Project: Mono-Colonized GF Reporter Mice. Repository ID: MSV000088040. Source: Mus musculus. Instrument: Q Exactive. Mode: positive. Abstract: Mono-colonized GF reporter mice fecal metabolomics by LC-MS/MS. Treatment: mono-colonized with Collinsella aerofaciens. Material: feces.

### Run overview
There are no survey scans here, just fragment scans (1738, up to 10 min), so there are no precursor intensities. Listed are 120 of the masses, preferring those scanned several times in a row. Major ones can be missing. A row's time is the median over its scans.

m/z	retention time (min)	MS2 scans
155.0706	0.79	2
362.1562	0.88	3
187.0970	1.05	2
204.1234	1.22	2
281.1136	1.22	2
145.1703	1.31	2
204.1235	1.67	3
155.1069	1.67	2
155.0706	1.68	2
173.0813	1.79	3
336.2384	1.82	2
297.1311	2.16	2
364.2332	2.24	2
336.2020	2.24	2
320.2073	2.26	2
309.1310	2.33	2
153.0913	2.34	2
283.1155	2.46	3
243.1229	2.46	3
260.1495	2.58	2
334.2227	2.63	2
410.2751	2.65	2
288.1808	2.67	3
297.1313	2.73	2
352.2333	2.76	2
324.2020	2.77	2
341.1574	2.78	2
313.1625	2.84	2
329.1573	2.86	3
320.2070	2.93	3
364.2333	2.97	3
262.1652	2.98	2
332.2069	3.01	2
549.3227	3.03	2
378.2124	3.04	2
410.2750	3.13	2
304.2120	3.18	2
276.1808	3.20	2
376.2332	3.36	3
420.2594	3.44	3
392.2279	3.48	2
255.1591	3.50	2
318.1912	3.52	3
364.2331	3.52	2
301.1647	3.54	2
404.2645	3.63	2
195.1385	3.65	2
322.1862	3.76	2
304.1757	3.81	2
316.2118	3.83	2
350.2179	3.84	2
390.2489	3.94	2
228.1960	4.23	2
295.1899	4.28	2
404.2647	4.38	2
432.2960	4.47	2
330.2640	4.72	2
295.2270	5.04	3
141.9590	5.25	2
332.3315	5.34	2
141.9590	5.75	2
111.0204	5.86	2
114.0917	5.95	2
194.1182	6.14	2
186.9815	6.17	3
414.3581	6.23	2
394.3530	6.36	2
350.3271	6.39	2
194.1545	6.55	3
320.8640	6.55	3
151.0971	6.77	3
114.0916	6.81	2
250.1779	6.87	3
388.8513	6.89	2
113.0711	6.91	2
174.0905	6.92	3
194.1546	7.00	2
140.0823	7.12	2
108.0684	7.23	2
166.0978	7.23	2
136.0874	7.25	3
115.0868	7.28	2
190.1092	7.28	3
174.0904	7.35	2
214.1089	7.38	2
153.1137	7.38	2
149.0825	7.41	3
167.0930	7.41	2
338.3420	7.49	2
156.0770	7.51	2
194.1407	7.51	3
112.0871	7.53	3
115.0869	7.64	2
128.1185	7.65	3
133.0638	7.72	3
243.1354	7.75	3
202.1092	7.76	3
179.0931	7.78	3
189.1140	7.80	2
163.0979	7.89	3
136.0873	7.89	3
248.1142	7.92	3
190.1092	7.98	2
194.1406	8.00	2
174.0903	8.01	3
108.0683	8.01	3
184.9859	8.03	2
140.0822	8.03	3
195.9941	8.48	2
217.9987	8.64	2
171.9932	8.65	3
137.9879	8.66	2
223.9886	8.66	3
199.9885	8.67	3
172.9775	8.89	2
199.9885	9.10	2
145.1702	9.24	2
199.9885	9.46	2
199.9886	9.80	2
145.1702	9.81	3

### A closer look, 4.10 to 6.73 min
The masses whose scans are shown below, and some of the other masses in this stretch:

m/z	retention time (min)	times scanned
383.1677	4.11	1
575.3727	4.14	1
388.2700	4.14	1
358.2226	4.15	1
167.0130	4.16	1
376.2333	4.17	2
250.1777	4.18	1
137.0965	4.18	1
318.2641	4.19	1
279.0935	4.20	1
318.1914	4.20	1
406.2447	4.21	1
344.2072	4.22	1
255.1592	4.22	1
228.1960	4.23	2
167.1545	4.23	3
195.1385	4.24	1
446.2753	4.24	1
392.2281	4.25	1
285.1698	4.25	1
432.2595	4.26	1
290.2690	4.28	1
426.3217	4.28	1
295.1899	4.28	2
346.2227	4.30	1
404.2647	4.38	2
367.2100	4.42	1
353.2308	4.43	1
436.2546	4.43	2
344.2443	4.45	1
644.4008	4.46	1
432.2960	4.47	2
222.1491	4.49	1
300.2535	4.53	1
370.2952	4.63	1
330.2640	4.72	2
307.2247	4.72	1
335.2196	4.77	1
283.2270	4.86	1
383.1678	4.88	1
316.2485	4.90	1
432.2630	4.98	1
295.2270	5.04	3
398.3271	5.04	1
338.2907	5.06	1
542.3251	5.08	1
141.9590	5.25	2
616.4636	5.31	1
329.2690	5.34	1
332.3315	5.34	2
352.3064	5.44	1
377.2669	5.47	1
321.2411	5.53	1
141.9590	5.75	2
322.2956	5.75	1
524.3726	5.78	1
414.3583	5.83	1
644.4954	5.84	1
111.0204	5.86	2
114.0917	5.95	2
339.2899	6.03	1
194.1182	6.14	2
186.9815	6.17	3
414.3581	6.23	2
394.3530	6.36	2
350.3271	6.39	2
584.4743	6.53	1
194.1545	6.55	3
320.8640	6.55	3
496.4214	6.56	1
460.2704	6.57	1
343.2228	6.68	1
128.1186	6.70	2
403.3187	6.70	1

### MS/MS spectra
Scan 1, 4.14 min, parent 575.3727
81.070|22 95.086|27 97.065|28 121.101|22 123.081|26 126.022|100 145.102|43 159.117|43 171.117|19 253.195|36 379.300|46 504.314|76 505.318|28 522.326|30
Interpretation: [M+NH4]+ of C29H51NO7S; a weak lead is CC(CCCC(C)C1CCC2C3C(O)CC4CC(O)CCC4(C)C3CC(O)C12C)C(=O)NCCS(=O)(=O)O or something close to it.
Ranked candidates for C29H51NO7S [M+NH4]+: CC(CCCC(C)C1CCC2C3C(O)CC4CC(O)CCC4(C)C3CC(O)C12C)C(=O)NCCS(=O)(=O)O, p=25% | none of these, p=75%
Peak assignments: 81.070 C6H9+ | 95.086 C7H11+ | 97.065 C6H9O+ | 126.022 C2H8NO3S+ | 145.102 C11H13+ | 159.117 C12H15+ | 171.117 C13H15+ | 253.195 C19H25+ | 504.314 C29H46NO4S+ | 522.326 C29H48NO5S+ loss of 2 H2O + NH3

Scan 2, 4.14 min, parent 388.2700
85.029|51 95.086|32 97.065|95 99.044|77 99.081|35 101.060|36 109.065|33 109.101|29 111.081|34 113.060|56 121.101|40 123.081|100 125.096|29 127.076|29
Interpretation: Lipid: CAR 13:1;O2 (C20H37NO6, [M+H]+).
Peak assignments: 85.029 C4H5O2+ | 95.086 C7H11+ | 97.065 C6H9O+ | 99.044 C5H7O2+ | 99.081 C6H11O+ | 101.060 C5H9O2+ | 109.065 C7H9O+ | 109.101 C8H13+ | 111.081 C7H11O+ | 113.060 C6H9O2+ | 125.096 C8H13O+ | 127.076 C7H11O2+

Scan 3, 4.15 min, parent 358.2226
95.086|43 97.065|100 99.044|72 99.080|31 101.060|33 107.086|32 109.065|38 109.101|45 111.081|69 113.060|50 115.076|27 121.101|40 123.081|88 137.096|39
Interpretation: Likely formula C18H28O6 ([M+NH4]+, ion C18H32NO6+).
Peak assignments: 95.086 C7H11+ | 97.065 C6H9O+ | 99.044 C5H7O2+ | 99.080 C6H11O+ | 101.060 C5H9O2+ | 107.086 C8H11+ | 109.065 C7H9O+ | 109.101 C8H13+ | 111.081 C7H11O+ | 113.060 C6H9O2+ | 115.076 C6H11O2+ | 137.096 C9H13O+

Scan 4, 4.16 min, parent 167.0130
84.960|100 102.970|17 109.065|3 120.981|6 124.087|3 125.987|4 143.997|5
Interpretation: Likely inorganic or metal-containing ion.

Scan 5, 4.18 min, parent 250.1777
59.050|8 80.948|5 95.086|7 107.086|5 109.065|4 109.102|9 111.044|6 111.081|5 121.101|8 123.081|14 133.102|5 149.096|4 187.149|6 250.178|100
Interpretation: [M+Na]+ of C13H25NO2; a weak lead is 13-aminotridec-8-enoic acid, NCCCCC=CCCCCCCC(=O)O or something close to it. This ion alone may not settle the call.
Peak assignments: 59.050 C3H7O+ | 95.086 C7H11+ | 107.086 C8H11+ | 109.065 C7H9O+ | 109.102 C8H13+ | 111.044 C6H7O2+ | 111.081 C7H11O+ | 133.102 C10H13+ | 149.096 C10H13O+ | 250.178 C13H25NNaO2+ (precursor)

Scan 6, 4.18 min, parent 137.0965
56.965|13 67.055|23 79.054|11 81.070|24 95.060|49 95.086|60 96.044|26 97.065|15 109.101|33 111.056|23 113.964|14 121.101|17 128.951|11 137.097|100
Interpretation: Ion formula C9H13O+; adduct and structure open. A better scan would help confirm this.

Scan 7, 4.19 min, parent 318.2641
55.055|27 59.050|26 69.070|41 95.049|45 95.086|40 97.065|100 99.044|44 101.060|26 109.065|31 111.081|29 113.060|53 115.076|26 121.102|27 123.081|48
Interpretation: Tentative composition C17H36NO4+.
Peak assignments: 55.055 C4H7+ | 59.050 C3H7O+ | 69.070 C5H9+ | 95.049 C6H7O+ | 95.086 C7H11+ | 97.065 C6H9O+ | 99.044 C5H7O2+ | 101.060 C5H9O2+ | 109.065 C7H9O+ | 111.081 C7H11O+ | 113.060 C6H9O2+ | 115.076 C6H11O2+

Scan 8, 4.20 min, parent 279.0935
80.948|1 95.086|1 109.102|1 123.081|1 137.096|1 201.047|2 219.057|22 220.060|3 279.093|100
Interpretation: Tentative composition C18H16OP+.

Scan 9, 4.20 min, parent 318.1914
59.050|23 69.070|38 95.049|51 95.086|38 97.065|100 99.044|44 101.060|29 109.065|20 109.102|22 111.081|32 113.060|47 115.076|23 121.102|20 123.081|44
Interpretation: Likely formula C15H24O6 ([M+NH4]+, ion C15H28NO6+).
Peak assignments: 59.050 C3H7O+ | 69.070 C5H9+ | 95.049 C6H7O+ | 95.086 C7H11+ | 97.065 C6H9O+ | 99.044 C5H7O2+ | 101.060 C5H9O2+ | 109.065 C7H9O+ | 109.102 C8H13+ | 111.081 C7H11O+ | 113.060 C6H9O2+ | 115.076 C6H11O2+

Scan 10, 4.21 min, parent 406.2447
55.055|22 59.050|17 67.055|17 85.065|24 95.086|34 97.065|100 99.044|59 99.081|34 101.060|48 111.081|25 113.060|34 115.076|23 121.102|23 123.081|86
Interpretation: Likely formula C19H32O8 ([M+NH4]+, ion C19H36NO8+).
Peak assignments: 55.055 C4H7+ | 59.050 C3H7O+ | 67.055 C5H7+ | 85.065 C5H9O+ | 95.086 C7H11+ | 97.065 C6H9O+ | 99.044 C5H7O2+ | 99.081 C6H11O+ | 101.060 C5H9O2+ | 111.081 C7H11O+ | 113.060 C6H9O2+ | 115.076 C6H11O2+

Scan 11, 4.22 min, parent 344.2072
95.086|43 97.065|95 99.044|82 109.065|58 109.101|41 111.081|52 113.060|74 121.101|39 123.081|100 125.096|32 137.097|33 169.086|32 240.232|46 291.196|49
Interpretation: Tentative composition C17H30NO6+.
Peak assignments: 95.086 C7H11+ | 97.065 C6H9O+ | 99.044 C5H7O2+ | 109.065 C7H9O+ | 109.101 C8H13+ | 111.081 C7H11O+ | 113.060 C6H9O2+ | 125.096 C8H13O+ | 137.097 C9H13O+ | 169.086 C9H13O3+

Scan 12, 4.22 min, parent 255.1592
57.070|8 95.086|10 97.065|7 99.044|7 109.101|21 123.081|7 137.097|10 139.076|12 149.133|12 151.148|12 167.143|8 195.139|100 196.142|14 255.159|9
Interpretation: Likely formula C14H22O4 ([M+H]+, ion C14H23O4+).
Peak assignments: 57.070 C4H9+ | 95.086 C7H11+ | 97.065 C6H9O+ | 99.044 C5H7O2+ | 109.101 C8H13+ | 137.097 C9H13O+ | 139.076 C8H11O2+ | 149.133 C11H17+ | 151.148 C11H19+ | 167.143 C11H19O+ loss of C3H4O3 | 195.139 C12H19O2+ loss of C2H4O2 | 255.159 C14H23O4+ (precursor)

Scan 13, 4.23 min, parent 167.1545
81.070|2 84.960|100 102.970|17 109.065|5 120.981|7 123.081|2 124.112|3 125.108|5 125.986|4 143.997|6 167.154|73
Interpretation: Tentative composition C10H19N2+. The call may need more than this one scan. Some main peaks are unassigned, so the spectrum may be mixed.

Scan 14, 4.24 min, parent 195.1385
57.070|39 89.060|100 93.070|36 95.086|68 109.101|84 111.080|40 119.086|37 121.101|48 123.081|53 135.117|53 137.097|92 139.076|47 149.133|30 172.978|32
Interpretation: Likely formula C12H18O2 ([M+H]+, ion C12H19O2+).
Peak assignments: 57.070 C4H9+ | 93.070 C7H9+ | 95.086 C7H11+ | 109.101 C8H13+ loss of C4H6O2 | 111.080 C7H11O+ loss of C5H8O | 119.086 C9H11+ loss of C3H8O2 | 135.117 C10H15+ loss of C2H4O2 | 137.097 C9H13O+ loss of C3H6O | 139.076 C8H11O2+ loss of C4H8 | 149.133 C11H17+ loss of CH2O2

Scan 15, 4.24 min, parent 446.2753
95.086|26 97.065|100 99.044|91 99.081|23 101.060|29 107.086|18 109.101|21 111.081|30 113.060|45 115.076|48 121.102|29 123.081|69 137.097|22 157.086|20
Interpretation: Likely formula C22H36O8 ([M+NH4]+, ion C22H40NO8+).
Peak assignments: 95.086 C7H11+ | 97.065 C6H9O+ | 99.044 C5H7O2+ | 99.081 C6H11O+ | 101.060 C5H9O2+ | 107.086 C8H11+ | 109.101 C8H13+ | 111.081 C7H11O+ | 113.060 C6H9O2+ | 115.076 C6H11O2+ | 137.097 C9H13O+ | 157.086 C8H13O3+

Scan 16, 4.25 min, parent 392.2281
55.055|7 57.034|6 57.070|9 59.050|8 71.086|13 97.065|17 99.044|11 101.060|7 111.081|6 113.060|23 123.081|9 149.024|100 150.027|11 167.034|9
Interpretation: Tentative composition C18H34NO8+.
Peak assignments: 55.055 C4H7+ | 57.034 C3H5O+ | 57.070 C4H9+ | 59.050 C3H7O+ | 71.086 C5H11+ | 97.065 C6H9O+ | 99.044 C5H7O2+ | 101.060 C5H9O2+ | 111.081 C7H11O+ | 113.060 C6H9O2+ | 149.024 C8H5O3+ | 167.034 C8H7O4+

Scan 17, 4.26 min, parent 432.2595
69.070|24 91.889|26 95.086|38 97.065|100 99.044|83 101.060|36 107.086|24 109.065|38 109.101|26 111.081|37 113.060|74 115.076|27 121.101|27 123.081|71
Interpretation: Tentative composition C21H38NO8+.
Peak assignments: 69.070 C5H9+ | 95.086 C7H11+ | 97.065 C6H9O+ | 99.044 C5H7O2+ | 101.060 C5H9O2+ | 107.086 C8H11+ | 109.065 C7H9O+ | 109.101 C8H13+ | 111.081 C7H11O+ | 113.060 C6H9O2+ | 115.076 C6H11O2+

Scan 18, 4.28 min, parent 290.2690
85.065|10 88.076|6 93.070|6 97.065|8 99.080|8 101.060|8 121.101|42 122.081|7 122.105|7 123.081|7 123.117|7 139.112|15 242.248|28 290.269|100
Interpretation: Tentative composition C16H36NO3+.
Ranked candidates for C16H36NO3 [M]+: dodecyl-hydroxy-bis(2-hydroxyethyl)azanium, CCCCCCCCCCCC[N+](O)(CCO)CCO, p=17% | CCCCCCCCCCCC[N+](CO)(CO)CCO (in silico), p=4% | none of these, p=79%
Peak assignments: 85.065 C5H9O+ | 88.076 C4H10NO+ | 93.070 C7H9+ | 97.065 C6H9O+ | 99.080 C6H11O+ | 101.060 C5H9O2+ | 122.081 C4H12NO3+ | 123.117 C9H15+ | 139.112 C9H15O+ | 242.248 C15H32NO+ loss of CH4O2 | 290.269 C16H36NO3+ (precursor)

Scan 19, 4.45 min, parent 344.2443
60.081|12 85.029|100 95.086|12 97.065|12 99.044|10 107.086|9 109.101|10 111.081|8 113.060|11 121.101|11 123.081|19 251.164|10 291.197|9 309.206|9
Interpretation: [M+H]+ of CAR 11:1;O, C18H33NO5 (rule-based lipid annotation). Only the carbons, unsaturation and extra oxygens of the chain are known.
Peak assignments: 60.081 C3H10N+ | 85.029 C4H5O2+ | 95.086 C7H11+ | 97.065 C6H9O+ | 99.044 C5H7O2+ | 107.086 C8H11+ | 109.101 C8H13+ | 111.081 C7H11O+ | 113.060 C6H9O2+ | 251.164 C15H23O3+ | 291.197 C18H27O3+ loss of 2 H2O + NH3 | 309.206 C18H29O4+ loss of H2O + NH3

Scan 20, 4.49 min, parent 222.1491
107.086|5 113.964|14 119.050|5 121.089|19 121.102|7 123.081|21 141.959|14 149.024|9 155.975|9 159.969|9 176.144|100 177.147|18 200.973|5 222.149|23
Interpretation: Ion formula C13H20NO2+; adduct and structure open.
Peak assignments: 107.086 C8H11+ | 119.050 C8H7O+ | 176.144 C12H18N+ loss of CH2O2 | 222.149 C13H20NO2+ (precursor)

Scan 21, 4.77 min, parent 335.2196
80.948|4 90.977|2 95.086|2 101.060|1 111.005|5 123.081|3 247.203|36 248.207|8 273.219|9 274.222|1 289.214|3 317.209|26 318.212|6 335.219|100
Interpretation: Likely formula C18H32O4 ([M+Na]+, ion C18H32NaO4+).
Peak assignments: 95.086 C7H11+ | 111.005 C3H4NaO3+ | 247.203 C15H28NaO+ loss of C3H4O3 | 273.219 C17H30NaO+ loss of CH2O3 | 289.214 C17H30NaO2+ loss of CH2O2 | 317.209 C18H30NaO3+ loss of H2O | 335.219 C18H32NaO4+ (precursor)

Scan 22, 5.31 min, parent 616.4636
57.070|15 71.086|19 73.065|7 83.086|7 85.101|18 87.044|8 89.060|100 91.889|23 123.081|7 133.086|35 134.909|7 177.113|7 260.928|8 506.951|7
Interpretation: Likely formula C30H62O11 ([M+NH4]+, ion C30H66NO11+).
Ranked candidates for C30H62O11 [M+NH4]+: CCCCCCCCCCOCCOCCOCCOCCOCCOCCOCCOCCOCCOCCO, p=48% | CC(C)CCCCCCCOCCOCCOCCOCCOCCOCCOCCOCCOCCOCCO (in silico), p=3% | none of these, p=49%
Peak assignments: 57.070 C4H9+ | 71.086 C5H11+ | 73.065 C4H9O+ | 83.086 C6H11+ | 85.101 C6H13+ | 87.044 C4H7O2+ | 89.060 C4H9O2+ | 133.086 C6H13O3+ | 177.113 C8H17O4+

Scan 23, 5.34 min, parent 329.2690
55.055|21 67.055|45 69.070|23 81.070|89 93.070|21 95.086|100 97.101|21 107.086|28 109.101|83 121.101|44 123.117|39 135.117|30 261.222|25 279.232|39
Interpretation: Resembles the [M+H]+ spectrum of FA 18:1;O2 (m/z 315.2530); the precursor differs by +CH2. That gives C19H36O4 ([M+H]+). The scaffold is a hypothesis.
Peak assignments: 55.055 C4H7+ | 67.055 C5H7+ | 69.070 C5H9+ | 81.070 C6H9+ | 93.070 C7H9+ | 95.086 C7H11+ | 97.101 C7H13+ | 107.086 C8H11+ | 109.101 C8H13+ | 123.117 C9H15+ | 135.117 C10H15+ | 261.222 C18H29O+ | 279.232 C18H31O2+

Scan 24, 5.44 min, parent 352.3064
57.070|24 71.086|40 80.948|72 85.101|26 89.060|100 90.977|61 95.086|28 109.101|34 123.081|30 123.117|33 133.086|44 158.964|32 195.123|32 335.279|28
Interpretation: Likely formula C18H38O5 ([M+NH4]+, ion C18H42NO5+).
Peak assignments: 57.070 C4H9+ | 71.086 C5H11+ | 85.101 C6H13+ | 95.086 C7H11+ | 109.101 C8H13+ | 123.117 C9H15+ | 195.123 C8H19O5+ | 335.279 C18H39O5+ loss of NH3

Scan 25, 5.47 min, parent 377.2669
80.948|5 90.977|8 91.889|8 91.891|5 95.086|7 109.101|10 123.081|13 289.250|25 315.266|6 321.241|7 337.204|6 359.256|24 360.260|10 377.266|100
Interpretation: Likely formula C21H38O4 ([M+Na]+, ion C21H38NaO4+).
Peak assignments: 95.086 C7H11+ | 109.101 C8H13+ | 289.250 C18H34NaO+ loss of C3H4O3 | 315.266 C20H36NaO+ loss of CH2O3 | 321.241 C18H34NaO3+ loss of C3H4O | 359.256 C21H36NaO3+ loss of H2O | 377.266 C21H38NaO4+ (precursor)

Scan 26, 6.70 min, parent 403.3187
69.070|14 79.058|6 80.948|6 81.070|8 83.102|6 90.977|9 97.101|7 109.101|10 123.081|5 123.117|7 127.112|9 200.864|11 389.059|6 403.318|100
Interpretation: Likely formula C24H44O3 ([M+Na]+, ion C24H44NaO3+). This ion alone may not settle the call.
Peak assignments: 69.070 C5H9+ | 81.070 C6H9+ | 97.101 C7H13+ | 109.101 C8H13+ | 123.117 C9H15+ | 127.112 C8H15O+ | 403.318 C24H44NaO3+ (precursor)

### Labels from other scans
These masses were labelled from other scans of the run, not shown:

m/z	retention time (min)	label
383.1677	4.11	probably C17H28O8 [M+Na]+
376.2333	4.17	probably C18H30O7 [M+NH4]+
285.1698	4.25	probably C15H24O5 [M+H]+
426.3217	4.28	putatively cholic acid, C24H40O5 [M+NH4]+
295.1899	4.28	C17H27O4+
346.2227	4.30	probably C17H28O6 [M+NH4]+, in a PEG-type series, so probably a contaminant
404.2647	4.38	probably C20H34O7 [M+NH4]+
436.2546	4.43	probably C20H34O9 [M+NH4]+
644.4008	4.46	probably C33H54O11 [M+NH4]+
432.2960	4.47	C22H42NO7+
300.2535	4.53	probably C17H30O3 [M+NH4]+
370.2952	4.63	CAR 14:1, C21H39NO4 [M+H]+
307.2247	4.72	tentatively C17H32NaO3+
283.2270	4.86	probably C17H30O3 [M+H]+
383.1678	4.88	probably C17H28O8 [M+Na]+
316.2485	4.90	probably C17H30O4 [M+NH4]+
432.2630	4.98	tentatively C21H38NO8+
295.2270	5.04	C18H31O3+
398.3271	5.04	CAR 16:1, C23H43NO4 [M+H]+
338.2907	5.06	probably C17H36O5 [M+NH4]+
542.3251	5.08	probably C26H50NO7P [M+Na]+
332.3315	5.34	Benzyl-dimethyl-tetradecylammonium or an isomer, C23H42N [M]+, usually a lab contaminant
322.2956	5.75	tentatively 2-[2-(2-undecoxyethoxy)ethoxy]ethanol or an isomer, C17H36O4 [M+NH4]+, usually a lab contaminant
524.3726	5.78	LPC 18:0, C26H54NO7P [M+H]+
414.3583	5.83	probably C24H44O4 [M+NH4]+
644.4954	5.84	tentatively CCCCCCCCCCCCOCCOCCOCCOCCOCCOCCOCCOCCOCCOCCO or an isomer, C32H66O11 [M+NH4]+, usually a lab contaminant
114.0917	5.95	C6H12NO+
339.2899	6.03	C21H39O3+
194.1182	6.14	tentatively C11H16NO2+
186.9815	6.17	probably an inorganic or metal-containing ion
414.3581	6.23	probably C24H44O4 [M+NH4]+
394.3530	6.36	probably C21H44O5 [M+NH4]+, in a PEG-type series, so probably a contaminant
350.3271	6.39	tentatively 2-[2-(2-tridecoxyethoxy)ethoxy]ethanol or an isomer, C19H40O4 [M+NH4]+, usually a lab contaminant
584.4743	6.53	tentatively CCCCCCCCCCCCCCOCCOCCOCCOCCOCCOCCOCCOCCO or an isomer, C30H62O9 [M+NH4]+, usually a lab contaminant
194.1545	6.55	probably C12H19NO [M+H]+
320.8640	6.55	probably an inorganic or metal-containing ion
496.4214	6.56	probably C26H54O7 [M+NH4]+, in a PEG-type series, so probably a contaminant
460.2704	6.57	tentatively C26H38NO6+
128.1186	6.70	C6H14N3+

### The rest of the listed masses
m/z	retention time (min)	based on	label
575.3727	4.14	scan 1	tentatively CC(CCCC(C)C1CCC2C3C(O)CC4CC(O)CCC4(C)C3CC(O)C12C)C(=O)NCCS(=O)(=O)O or an isomer, C29H51NO7S [M+NH4]+
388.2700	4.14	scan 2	CAR 13:1;O2, C20H37NO6 [M+H]+
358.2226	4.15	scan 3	probably C18H28O6 [M+NH4]+
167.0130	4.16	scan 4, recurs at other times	probably an inorganic or metal-containing ion (perhaps background, or a peak's tail)
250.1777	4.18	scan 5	tentatively 13-aminotridec-8-enoic acid or an isomer, C13H25NO2 [M+Na]+
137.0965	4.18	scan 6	probably C9H13O+
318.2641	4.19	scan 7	tentatively C17H36NO4+
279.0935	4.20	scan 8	tentatively C18H16OP+
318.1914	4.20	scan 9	probably C15H24O6 [M+NH4]+
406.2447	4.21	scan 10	probably C19H32O8 [M+NH4]+
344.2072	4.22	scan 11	tentatively C17H30NO6+
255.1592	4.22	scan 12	probably C14H22O4 [M+H]+
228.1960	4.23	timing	probably [M+H]+ of the molecule that gives 250.1777 (tentatively 13-aminotridec-8-enoic acid or an isomer)
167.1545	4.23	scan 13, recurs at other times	tentatively C10H19N2+ (the spectrum may be mixed) (perhaps background, or a peak's tail)
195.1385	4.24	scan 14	probably C12H18O2 [M+H]+
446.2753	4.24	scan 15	probably C22H36O8 [M+NH4]+
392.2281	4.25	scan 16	tentatively C18H34NO8+
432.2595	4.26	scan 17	tentatively C21H38NO8+
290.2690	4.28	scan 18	tentatively C16H36NO3+
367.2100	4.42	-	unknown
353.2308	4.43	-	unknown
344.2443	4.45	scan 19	CAR 11:1;O, C18H33NO5 [M+H]+
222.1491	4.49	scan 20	C13H20NO2+
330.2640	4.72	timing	probably [M+NH4]+ of the molecule that gives 335.2196 (C18H32O4)
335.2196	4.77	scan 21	probably C18H32O4 [M+Na]+
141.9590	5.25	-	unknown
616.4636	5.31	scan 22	probably C30H62O11 [M+NH4]+
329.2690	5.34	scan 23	probably C19H36O4 [M+H]+
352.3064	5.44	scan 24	probably C18H38O5 [M+NH4]+
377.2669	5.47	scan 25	probably C21H38O4 [M+Na]+
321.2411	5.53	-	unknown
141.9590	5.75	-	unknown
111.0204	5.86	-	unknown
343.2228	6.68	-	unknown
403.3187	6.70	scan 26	probably C24H44O3 [M+Na]+

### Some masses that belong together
- At 4.18 min, 2 masses probably come from one molecule, tentatively 13-aminotridec-8-enoic acid or an isomer (C13H25NO2): 250.1777 [M+Na]+ and 228.1960 [M+H]+.
- At 4.77 min, 2 masses probably come from one molecule, C18H32O4: 335.2196 [M+Na]+ and 330.2640 [M+NH4]+.